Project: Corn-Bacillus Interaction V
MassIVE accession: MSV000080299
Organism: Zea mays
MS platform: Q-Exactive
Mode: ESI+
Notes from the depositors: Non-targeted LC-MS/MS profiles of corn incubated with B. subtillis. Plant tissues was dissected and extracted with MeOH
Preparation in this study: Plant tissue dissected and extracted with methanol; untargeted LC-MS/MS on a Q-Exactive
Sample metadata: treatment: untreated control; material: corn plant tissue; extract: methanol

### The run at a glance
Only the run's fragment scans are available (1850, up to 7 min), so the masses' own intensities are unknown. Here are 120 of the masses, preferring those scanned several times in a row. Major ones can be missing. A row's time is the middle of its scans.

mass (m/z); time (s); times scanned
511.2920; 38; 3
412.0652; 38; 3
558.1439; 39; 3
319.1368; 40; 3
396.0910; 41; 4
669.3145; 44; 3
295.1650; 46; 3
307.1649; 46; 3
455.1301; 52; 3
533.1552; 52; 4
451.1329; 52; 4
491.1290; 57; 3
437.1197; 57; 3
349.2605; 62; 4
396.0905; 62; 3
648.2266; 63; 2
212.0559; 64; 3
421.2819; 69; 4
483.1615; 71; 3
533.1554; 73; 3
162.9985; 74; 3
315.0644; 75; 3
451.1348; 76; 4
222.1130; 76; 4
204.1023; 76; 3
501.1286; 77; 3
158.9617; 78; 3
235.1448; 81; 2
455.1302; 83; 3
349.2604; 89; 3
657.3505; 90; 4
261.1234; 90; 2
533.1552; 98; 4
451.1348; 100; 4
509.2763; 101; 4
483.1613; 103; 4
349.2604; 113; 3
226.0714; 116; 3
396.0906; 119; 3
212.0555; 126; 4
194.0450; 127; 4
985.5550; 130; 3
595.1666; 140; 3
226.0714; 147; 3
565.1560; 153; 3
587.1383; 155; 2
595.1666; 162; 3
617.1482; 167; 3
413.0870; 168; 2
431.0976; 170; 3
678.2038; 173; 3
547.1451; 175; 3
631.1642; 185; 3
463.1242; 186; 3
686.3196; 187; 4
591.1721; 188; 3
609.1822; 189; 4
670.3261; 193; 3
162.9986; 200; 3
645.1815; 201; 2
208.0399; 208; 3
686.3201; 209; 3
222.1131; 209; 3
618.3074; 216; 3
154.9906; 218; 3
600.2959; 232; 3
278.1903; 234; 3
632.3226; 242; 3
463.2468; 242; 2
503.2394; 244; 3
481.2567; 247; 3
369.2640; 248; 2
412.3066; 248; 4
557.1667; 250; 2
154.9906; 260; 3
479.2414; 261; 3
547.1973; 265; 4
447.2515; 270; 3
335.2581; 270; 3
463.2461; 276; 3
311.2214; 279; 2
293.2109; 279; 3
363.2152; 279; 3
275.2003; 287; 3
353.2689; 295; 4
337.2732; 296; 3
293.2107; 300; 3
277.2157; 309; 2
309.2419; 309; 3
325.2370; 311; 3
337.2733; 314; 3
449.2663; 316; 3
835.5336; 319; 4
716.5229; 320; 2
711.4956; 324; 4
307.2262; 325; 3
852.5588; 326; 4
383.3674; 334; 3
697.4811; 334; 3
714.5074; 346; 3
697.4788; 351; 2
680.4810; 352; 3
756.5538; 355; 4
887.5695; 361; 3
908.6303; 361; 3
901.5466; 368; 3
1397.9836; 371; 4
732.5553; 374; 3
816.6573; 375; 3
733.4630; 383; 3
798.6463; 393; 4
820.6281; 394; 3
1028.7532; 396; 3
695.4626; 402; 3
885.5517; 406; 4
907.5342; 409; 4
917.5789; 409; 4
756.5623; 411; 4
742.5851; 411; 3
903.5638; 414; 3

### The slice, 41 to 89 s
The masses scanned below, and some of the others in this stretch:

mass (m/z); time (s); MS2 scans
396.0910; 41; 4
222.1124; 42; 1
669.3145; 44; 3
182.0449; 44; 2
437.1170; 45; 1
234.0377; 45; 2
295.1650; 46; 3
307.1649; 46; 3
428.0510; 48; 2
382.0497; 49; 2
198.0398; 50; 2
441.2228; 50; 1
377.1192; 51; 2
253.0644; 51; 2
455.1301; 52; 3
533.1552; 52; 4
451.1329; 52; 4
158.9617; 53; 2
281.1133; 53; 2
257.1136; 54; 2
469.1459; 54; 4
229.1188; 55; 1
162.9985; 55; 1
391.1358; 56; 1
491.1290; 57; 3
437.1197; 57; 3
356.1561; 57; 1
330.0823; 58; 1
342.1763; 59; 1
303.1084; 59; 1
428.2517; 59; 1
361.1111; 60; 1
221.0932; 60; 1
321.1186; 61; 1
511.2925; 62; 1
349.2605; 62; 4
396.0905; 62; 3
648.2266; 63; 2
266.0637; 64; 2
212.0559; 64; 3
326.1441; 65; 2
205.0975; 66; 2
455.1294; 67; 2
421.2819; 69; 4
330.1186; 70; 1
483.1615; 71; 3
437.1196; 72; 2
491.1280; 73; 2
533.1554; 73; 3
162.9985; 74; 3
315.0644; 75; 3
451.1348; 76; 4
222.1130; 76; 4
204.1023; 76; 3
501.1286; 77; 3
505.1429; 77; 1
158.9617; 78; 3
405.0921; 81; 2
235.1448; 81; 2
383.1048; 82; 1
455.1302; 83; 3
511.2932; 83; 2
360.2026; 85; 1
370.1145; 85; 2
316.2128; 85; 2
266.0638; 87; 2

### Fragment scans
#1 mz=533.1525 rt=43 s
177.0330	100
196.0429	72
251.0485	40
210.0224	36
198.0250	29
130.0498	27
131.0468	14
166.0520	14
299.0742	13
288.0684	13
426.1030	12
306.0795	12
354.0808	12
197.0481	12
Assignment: Likely formula C20H28N4O11S ([M+H]+, ion C20H29N4O11S+). Estimated probability 0.81. Likely class: Carboxylic acids and derivatives.
Annotated peaks: 426.1030: C18H20NO11+ | 210.0224: C9H8NO3S+ | 198.0250: C4H8NO8+ | 196.0429: C9H10NO2S+ | 130.0498: C5H8NO3+

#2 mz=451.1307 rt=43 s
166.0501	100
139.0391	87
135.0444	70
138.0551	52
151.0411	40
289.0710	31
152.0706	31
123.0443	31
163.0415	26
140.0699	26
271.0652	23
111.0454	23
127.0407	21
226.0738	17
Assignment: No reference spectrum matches. No confident formula. Losses from the precursor: C6H12O6 to 271.0652.

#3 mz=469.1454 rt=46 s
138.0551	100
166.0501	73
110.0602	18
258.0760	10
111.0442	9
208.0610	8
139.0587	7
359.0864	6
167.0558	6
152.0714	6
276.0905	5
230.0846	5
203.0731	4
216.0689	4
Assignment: Reads as metal adduct ion. Estimated probability 0.52.

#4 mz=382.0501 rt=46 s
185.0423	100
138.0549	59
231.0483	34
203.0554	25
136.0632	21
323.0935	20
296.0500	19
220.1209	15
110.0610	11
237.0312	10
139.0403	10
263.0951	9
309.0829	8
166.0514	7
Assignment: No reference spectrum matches. No confident formula. Losses from the precursor: C3H2O3 to 296.0500. By mass alone: 110.0610 C6H8NO+.

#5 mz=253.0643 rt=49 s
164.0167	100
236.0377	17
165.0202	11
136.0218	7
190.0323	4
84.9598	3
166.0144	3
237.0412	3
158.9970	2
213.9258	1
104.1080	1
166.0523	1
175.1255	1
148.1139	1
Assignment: Ion formula probably C11H13N2O3S+. Estimated probability 0.83. Likely class: Carboxylic acids and derivatives.
Annotated peaks: 236.0377: C11H10NO3S+ (loss of NH3) | 190.0323: C10H8NOS+ (loss of CH5NO2) | 164.0167: C8H6NOS+ (loss of C3H7NO2) | 136.0218: C7H6NS+

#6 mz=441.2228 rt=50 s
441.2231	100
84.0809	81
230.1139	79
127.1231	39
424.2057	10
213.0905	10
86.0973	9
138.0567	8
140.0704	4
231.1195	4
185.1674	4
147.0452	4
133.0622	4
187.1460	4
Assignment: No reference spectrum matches. No confident formula. By mass alone: 127.1231 C7H15N2+, 86.0973 C5H12N+, 84.0809 C5H10N+.

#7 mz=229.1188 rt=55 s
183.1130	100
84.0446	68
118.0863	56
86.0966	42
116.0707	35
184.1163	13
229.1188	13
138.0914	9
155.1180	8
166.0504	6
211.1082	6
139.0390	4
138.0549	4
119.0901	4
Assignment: Level 3: C10H16N2O4 | [M+H]+ | Pyroglutamylvaline or isomer | C1CC(C(=O)NC(C(=O)O)C(C)C)NC1=O. Belongs to Organic acids and derivatives / Carboxylic acids and derivatives.
Annotated peaks: 229.1188: C10H17N2O4+ precursor | 211.1082: C10H15N2O3+ (loss of H2O) | 183.1130: C9H15N2O2+ (loss of CH2O2) | 155.1180: C8H15N2O+ (loss of C2H2O3) | 138.0914: C8H12NO+ (loss of C2H5NO3) | 118.0863: C5H12NO2+ | 116.0707: C5H10NO2+ | 86.0966: C5H12N+ | 84.0446: C4H6NO+

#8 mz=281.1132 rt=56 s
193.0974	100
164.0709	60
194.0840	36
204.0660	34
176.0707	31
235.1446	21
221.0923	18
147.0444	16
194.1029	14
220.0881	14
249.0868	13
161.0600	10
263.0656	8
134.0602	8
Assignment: Ion formula probably C13H17N2O5+. Estimated probability 0.61.
Annotated peaks: 249.0868: C12H13N2O4+ (loss of CH4O) | 221.0923: C11H13N2O3+ (loss of C2H4O2) | 204.0660: C11H10NO3+ (loss of C2H7NO2) | 193.0974: C10H13N2O2+ (loss of C3H4O3) | 176.0707: C10H10NO2+ | 164.0709: C9H10NO2+ | 161.0600: C10H9O2+ | 147.0444: C9H7O2+ | 134.0602: C8H8NO+

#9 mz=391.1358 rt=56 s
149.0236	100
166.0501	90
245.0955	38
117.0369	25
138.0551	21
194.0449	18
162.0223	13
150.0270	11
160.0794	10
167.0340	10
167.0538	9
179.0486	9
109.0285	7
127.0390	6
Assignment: [M+NH4]+ of C15H19NO10; a weak lead is DIMBOA + O-Hex, COc1ccc2c(c1)OC(OC1OC(CO)C(O)C(O)C1O)C(=O)N2O or something close to it. Estimated probability 0.67.
Annotated peaks: 194.0449: C9H8NO4+ | 179.0486: C13H7O+ | 167.0340: C8H7O4+ | 166.0501: C8H8NO3+ | 149.0236: C8H5O3+ | 138.0551: C7H8NO2+ | 127.0390: C6H7O3+ | 109.0285: C6H5O2+

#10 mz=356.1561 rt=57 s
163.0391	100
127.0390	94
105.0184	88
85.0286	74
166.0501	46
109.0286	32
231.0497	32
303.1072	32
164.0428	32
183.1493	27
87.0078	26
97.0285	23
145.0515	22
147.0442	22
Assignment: Ion formula C13H26NO10+; adduct and structure open. Estimated probability 0.99.
Annotated peaks: 303.1072: C13H19O8+ (loss of 2 H2O + NH3) | 166.0501: C8H8NO3+ | 163.0391: C9H7O3+ | 147.0442: C9H7O2+ | 127.0390: C6H7O3+ | 109.0286: C6H5O2+ | 105.0184: C3H5O4+ | 97.0285: C5H5O2+ | 87.0078: C3H3O3+ | 85.0286: C4H5O2+

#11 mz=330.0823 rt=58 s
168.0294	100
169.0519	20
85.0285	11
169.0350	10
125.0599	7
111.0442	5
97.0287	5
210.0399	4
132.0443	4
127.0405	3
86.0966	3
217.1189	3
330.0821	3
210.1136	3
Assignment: Ion formula probably C13H16NO9+. Estimated probability 0.65.
Annotated peaks: 330.0821: C13H16NO9+ precursor | 210.0399: C9H8NO5+ | 169.0519: C11H7NO+• | 168.0294: C7H6NO4+ | 132.0443: C8H6NO+ | 125.0599: C7H9O2+ | 111.0442: C6H7O2+ | 97.0287: C5H5O2+ | 85.0285: C4H5O2+

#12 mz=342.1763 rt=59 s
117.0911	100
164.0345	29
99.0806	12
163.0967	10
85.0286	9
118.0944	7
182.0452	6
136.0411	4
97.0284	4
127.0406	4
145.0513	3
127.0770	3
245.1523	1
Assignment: Ion formula C13H28NO9+; adduct and structure open. Estimated probability 0.97.
Annotated peaks: 182.0452: C8H8NO4+ | 164.0345: C8H6NO3+ | 163.0967: C7H15O4+ | 117.0911: C6H13O2+ | 99.0806: C6H11O+ | 97.0284: C5H5O2+ | 85.0286: C4H5O2+

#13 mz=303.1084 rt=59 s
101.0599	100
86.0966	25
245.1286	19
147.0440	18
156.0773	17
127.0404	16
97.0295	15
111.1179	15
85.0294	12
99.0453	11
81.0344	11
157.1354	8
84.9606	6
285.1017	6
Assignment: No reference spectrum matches. Ranked ion formulas (unconfirmed): C14H15N4O4+, score 0.37. By mass alone: 111.1179 C8H15+, 97.0295 C5H5O2+, 86.0966 C5H12N+, 85.0294 C4H5O2+, 81.0344 C5H5O+.

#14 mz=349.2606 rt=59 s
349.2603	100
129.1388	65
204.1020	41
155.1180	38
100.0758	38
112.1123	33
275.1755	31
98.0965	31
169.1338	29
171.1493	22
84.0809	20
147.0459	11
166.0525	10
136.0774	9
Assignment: Ion formula probably C19H33N4O2+. Estimated probability 0.61.
Candidates for C19H32N4O2 [M+H]+, with the chance of each: 8-(4-hydroxyphenyl)-1,5,9,13-tetrazacycloheptadecan-6-one, OC1=NCCCNCCCCNCCCNC(c2ccc(O)cc2)C1 (in silico): 0.09 | 8-(3-hydroxyphenyl)-1,5,9,13-tetrazacycloheptadecan-6-one, O=C1CC(c2cccc(O)c2)NCCCNCCCCNCCCN1: 0.04 | NCCCNCCCCNCCCNC(=O)C=Cc1ccc(O)cc1 (in silico): 0.03 | none of these: 0.84
Annotated peaks: 349.2603: C19H33N4O2+ precursor | 275.1755: C16H23N2O2+ (loss of C3H10N2) | 204.1020: C12H14NO2+ | 171.1493: C9H19N2O+ | 169.1338: C9H17N2O+ | 166.0525: C11H6N2+• | 155.1180: C8H15N2O+ | 129.1388: C7H17N2+ | 112.1123: C7H14N+ | 100.0758: C5H10NO+ | 98.0965: C6H12N+ | 84.0809: C5H10N+

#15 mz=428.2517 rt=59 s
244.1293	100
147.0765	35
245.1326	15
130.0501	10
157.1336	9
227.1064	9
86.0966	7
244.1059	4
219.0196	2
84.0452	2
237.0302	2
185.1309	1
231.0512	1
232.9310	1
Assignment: Likely formula C19H33N5O6 ([M+H]+, ion C19H34N5O6+). Estimated probability 0.96. Likely class: Polypeptides.
Candidates for C19H33N5O6 [M+H]+, with the chance of each: CCC(C)C(NC(=O)C(C)N)C(=O)N1CCCC1C(=O)NC(CCC(N)=O)C(=O)O (in silico): 0.07 | CC(C)CC(NC(=O)C(C)N)C(=O)N1CCCC1C(=O)NC(CCC(N)=O)C(=O)O (in silico): 0.06 | none of these: 0.87
Annotated peaks: 244.1293: C10H18N3O4+ | 227.1064: C15H15O2+ | 157.1336: C8H17N2O+ | 147.0765: C5H11N2O3+ | 130.0501: C5H8NO3+ | 86.0966: C5H12N+

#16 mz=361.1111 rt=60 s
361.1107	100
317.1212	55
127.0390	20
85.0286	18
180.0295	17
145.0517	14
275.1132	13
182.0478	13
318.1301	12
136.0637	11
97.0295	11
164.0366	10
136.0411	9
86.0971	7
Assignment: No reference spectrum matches. No confident formula. Losses from the precursor: CO2 to 317.1212. By mass alone: 97.0295 C5H5O2+, 86.0971 C5H12N+, 85.0286 C4H5O2+.

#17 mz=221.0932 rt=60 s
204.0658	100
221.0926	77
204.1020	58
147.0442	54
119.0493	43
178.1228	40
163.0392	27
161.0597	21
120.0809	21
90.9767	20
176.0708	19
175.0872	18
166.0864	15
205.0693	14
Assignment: Ion formula probably C11H13N2O3+. Estimated probability 0.78.
Candidates for C11H12N2O3 [M+H]+, with the chance of each: 5-hydroxy-l-tryptophan, NC(Cc1c[nH]c2ccc(O)cc12)C(=O)O: 0.21 | none of these: 0.79
Annotated peaks: 221.0926: C11H13N2O3+ precursor | 204.0658: C11H10NO3+ (loss of NH3) | 176.0708: C10H10NO2+ (loss of CH3NO) | 175.0872: C10H11N2O+ (loss of CH2O2) | 166.0864: C9H12NO2+ (loss of C2HNO) | 163.0392: C9H7O3+ (loss of C2H6N2) | 161.0597: C10H9O2+ (loss of CH4N2O) | 147.0442: C9H7O2+ (loss of C2H6N2O) | 120.0809: C8H10N+ | 119.0493: C8H7O+

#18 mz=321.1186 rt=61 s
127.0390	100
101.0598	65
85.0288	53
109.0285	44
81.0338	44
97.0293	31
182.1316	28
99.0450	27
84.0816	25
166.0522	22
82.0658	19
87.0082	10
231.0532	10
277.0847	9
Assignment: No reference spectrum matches. No confident formula. By mass alone: 99.0450 C5H7O2+, 97.0293 C5H5O2+, 87.0082 C3H3O3+, 85.0288 C4H5O2+, 84.0816 C5H10N+, 82.0658 C5H8N+, 81.0338 C5H5O+.

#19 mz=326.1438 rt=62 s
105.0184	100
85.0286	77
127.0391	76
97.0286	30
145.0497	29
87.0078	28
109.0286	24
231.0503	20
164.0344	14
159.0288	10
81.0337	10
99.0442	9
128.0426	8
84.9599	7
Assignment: Likely formula C12H20O9 ([M+NH4]+, ion C12H24NO9+). Estimated probability 0.98. Likely class: Organooxygen compounds.
Candidates for C12H20O9 [M+NH4]+, with the chance of each: CC(C)OC1OC(COC(=O)CC(=O)O)C(O)C(O)C1O (in silico): 0.15 | CCCOC1OC(COC(=O)CC(=O)O)C(O)C(O)C1O (in silico): 0.07 | none of these: 0.78
Annotated peaks: 231.0503: C9H11O7+ | 164.0344: C8H6NO3+ | 159.0288: C6H7O5+ | 145.0497: C6H9O4+ | 127.0391: C6H7O3+ | 109.0286: C6H5O2+ | 105.0184: C3H5O4+ | 99.0442: C5H7O2+ | 97.0286: C5H5O2+ | 87.0078: C3H3O3+ | 85.0286: C4H5O2+ | 81.0337: C5H5O+

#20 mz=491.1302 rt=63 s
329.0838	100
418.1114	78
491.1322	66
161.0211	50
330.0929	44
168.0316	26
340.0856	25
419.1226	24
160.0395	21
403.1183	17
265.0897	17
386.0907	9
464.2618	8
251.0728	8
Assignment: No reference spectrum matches. No confident formula.

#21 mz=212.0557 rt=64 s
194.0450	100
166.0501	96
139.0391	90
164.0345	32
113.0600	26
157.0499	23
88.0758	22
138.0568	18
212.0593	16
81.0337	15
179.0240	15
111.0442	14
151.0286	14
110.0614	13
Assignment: Likely formula C9H9NO5 ([M+H]+, ion C9H10NO5+). Estimated probability 0.96.
Candidates for C9H9NO5 [M+H]+, with the chance of each: DIMBOA, COc1ccc2c(c1)OC(O)C(=O)N2O: 0.32 | none of these: 0.68
Annotated peaks: 194.0450: C9H8NO4+ (loss of H2O) | 166.0501: C8H8NO3+ (loss of CH2O2) | 164.0345: C8H6NO3+ (loss of CH4O2) | 157.0499: C7H9O4+ (loss of C2HNO) | 139.0391: C7H7O3+ (loss of C2H3NO2) | 113.0600: C6H9O2+ (loss of C3HNO3) | 111.0442: C6H7O2+ | 81.0337: C5H5O+

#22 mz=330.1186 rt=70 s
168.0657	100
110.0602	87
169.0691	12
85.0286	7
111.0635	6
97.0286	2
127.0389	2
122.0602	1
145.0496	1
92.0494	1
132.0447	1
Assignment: Likely formula C14H19NO8 ([M+H]+, ion C14H20NO8+). Estimated probability 1.00. Likely class: Organooxygen compounds.
Candidates for C14H19NO8 [M+H]+, with the chance of each: O=C(CO)Nc1ccccc1OC1OC(CO)C(O)C(O)C1O (in silico): 0.17 | O=C(CO)Nc1ccc(OC2OC(CO)C(O)C(O)C2O)cc1 (in silico): 0.03 | none of these: 0.80
Annotated peaks: 168.0657: C8H10NO3+ | 110.0602: C6H8NO+ | 85.0286: C4H5O2+

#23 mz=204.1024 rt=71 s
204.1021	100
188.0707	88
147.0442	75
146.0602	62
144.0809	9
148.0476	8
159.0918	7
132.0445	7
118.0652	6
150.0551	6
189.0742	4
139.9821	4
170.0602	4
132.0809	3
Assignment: Ion formula C12H14NO2+; adduct and structure open. Estimated probability 1.00.
Candidates for C12H13NO2 [M+H]+, with the chance of each: N-cyclopropyl-3-(4-hydroxyphenyl)prop-2-enamide, O=C(C=Cc1ccc(O)cc1)NC1CC1: 0.45 | 4-(5-hydroxy-1H-indol-3-yl)butan-2-one, CC(=O)CCc1c[nH]c2ccc(O)cc12: 0.05 | 3-(4-hydroxyphenyl)-N-prop-2-enylprop-2-enamide, C=CCNC(=O)C=Cc1ccc(O)cc1: 0.05 | none of these: 0.45
Annotated peaks: 204.1021: C12H14NO2+ precursor | 188.0707: C11H10NO2+ (loss of CH4) | 170.0602: C11H8NO+ | 150.0551: C8H8NO2+ (loss of C4H6) | 147.0442: C9H7O2+ (loss of C3H7N) | 146.0602: C9H8NO+ (loss of C3H6O) | 144.0809: C10H10N+ (loss of C2H4O2) | 132.0445: C8H6NO+ (loss of C4H8O) | 118.0652: C8H8N+ (loss of C4H6O2)

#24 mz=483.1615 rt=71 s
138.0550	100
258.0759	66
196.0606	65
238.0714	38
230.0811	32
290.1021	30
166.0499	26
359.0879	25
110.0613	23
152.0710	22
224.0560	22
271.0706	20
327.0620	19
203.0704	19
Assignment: Ion formula probably C21H27N2O11+. Estimated probability 0.62.
Annotated peaks: 290.1021: C15H16NO5+ | 271.0706: C14H11N2O4+ | 258.0759: C14H12NO4+ | 238.0714: C11H12NO5+ | 230.0811: C13H12NO3+ | 224.0560: C10H10NO5+ | 203.0704: C12H11O3+ | 196.0606: C9H10NO4+ | 166.0499: C8H8NO3+ | 152.0710: C8H10NO2+ | 138.0550: C7H8NO2+

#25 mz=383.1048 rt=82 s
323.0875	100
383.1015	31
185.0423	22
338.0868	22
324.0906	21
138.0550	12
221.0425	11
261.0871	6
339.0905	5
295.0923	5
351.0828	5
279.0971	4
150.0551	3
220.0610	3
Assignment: Ion formula probably C13H24N2O7PS+. Another ion of the same compound would help confirm this. Much of the strong signal is not assigned to this ion.

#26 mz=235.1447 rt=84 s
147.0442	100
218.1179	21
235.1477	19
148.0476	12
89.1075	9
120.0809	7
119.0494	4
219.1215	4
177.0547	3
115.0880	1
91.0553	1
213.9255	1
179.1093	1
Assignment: C13H18N2O2, [M+H]+: Coumaroyl putrescin or an isomer (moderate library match). NCCCCNC(=O)C=Cc1ccc(O)cc1. Class: Phenylpropanoids and polyketides > Cinnamic acids and derivatives.
Annotated peaks: 218.1179: C13H16NO2+ (loss of NH3) | 147.0442: C9H7O2+ (loss of C4H12N2) | 119.0494: C8H7O+ | 91.0553: C7H7+ | 89.1075: C4H13N2+

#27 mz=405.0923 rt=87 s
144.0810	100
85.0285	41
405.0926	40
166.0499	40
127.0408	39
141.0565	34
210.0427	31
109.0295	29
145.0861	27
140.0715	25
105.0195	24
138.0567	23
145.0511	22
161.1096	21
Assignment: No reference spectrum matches. No confident formula. By mass alone: 144.0810 C10H10N+, 140.0715 C7H10NO2+, 109.0295 C6H5O2+, 85.0285 C4H5O2+.

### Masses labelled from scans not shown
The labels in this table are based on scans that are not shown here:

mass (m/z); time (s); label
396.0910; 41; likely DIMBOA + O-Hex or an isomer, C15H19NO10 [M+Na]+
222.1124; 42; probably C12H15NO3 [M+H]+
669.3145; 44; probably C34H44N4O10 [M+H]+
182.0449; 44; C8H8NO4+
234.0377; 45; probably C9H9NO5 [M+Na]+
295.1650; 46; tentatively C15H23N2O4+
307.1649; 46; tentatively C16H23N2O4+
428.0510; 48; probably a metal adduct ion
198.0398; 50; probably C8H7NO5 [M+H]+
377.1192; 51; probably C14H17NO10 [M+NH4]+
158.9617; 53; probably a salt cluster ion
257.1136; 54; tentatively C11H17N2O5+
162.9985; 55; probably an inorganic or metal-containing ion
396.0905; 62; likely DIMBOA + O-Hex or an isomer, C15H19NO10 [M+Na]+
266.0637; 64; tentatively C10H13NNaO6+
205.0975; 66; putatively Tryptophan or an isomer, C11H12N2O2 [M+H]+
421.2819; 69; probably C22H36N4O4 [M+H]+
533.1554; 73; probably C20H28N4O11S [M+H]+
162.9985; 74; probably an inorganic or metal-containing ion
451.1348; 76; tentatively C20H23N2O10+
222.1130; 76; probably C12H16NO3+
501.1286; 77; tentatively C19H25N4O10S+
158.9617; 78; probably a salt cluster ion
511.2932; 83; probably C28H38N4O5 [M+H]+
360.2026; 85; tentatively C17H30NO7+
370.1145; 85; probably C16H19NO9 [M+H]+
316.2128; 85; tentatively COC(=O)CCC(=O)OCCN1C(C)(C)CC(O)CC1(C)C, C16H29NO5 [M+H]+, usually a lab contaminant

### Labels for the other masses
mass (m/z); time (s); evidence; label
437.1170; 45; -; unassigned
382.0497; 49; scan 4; unassigned
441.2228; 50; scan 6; unassigned
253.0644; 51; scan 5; tentatively C11H13N2O3S+
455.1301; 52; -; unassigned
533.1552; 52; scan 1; probably C20H28N4O11S [M+H]+
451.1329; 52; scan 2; unassigned
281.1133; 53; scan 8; tentatively C13H17N2O5+
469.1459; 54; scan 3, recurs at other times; probably a metal adduct ion (perhaps background, or a peak's tail)
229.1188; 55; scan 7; tentatively Pyroglutamylvaline or an isomer, C10H16N2O4 [M+H]+
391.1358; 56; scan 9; tentatively DIMBOA + O-Hex or an isomer, C15H19NO10 [M+NH4]+
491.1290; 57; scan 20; unassigned
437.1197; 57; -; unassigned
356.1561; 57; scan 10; C13H26NO10+
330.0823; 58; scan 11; tentatively C13H16NO9+
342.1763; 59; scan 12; C13H28NO9+
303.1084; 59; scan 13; unassigned
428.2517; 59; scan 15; probably C19H33N5O6 [M+H]+
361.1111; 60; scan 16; unassigned
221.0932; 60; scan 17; tentatively C11H13N2O3+
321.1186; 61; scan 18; unassigned
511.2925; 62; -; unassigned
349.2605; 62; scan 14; tentatively C19H33N4O2+
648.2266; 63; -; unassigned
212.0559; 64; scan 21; probably C9H9NO5 [M+H]+
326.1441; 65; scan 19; probably C12H20O9 [M+NH4]+
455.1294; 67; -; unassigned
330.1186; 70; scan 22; probably C14H19NO8 [M+H]+
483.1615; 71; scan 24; tentatively C21H27N2O11+
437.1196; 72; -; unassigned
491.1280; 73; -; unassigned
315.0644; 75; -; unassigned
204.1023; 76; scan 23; C12H14NO2+
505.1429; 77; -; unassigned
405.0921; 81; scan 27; unassigned
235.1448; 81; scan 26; tentatively Coumaroyl putrescin or an isomer, C13H18N2O2 [M+H]+
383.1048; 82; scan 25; tentatively C13H24N2O7PS+ (the spectrum may be mixed)
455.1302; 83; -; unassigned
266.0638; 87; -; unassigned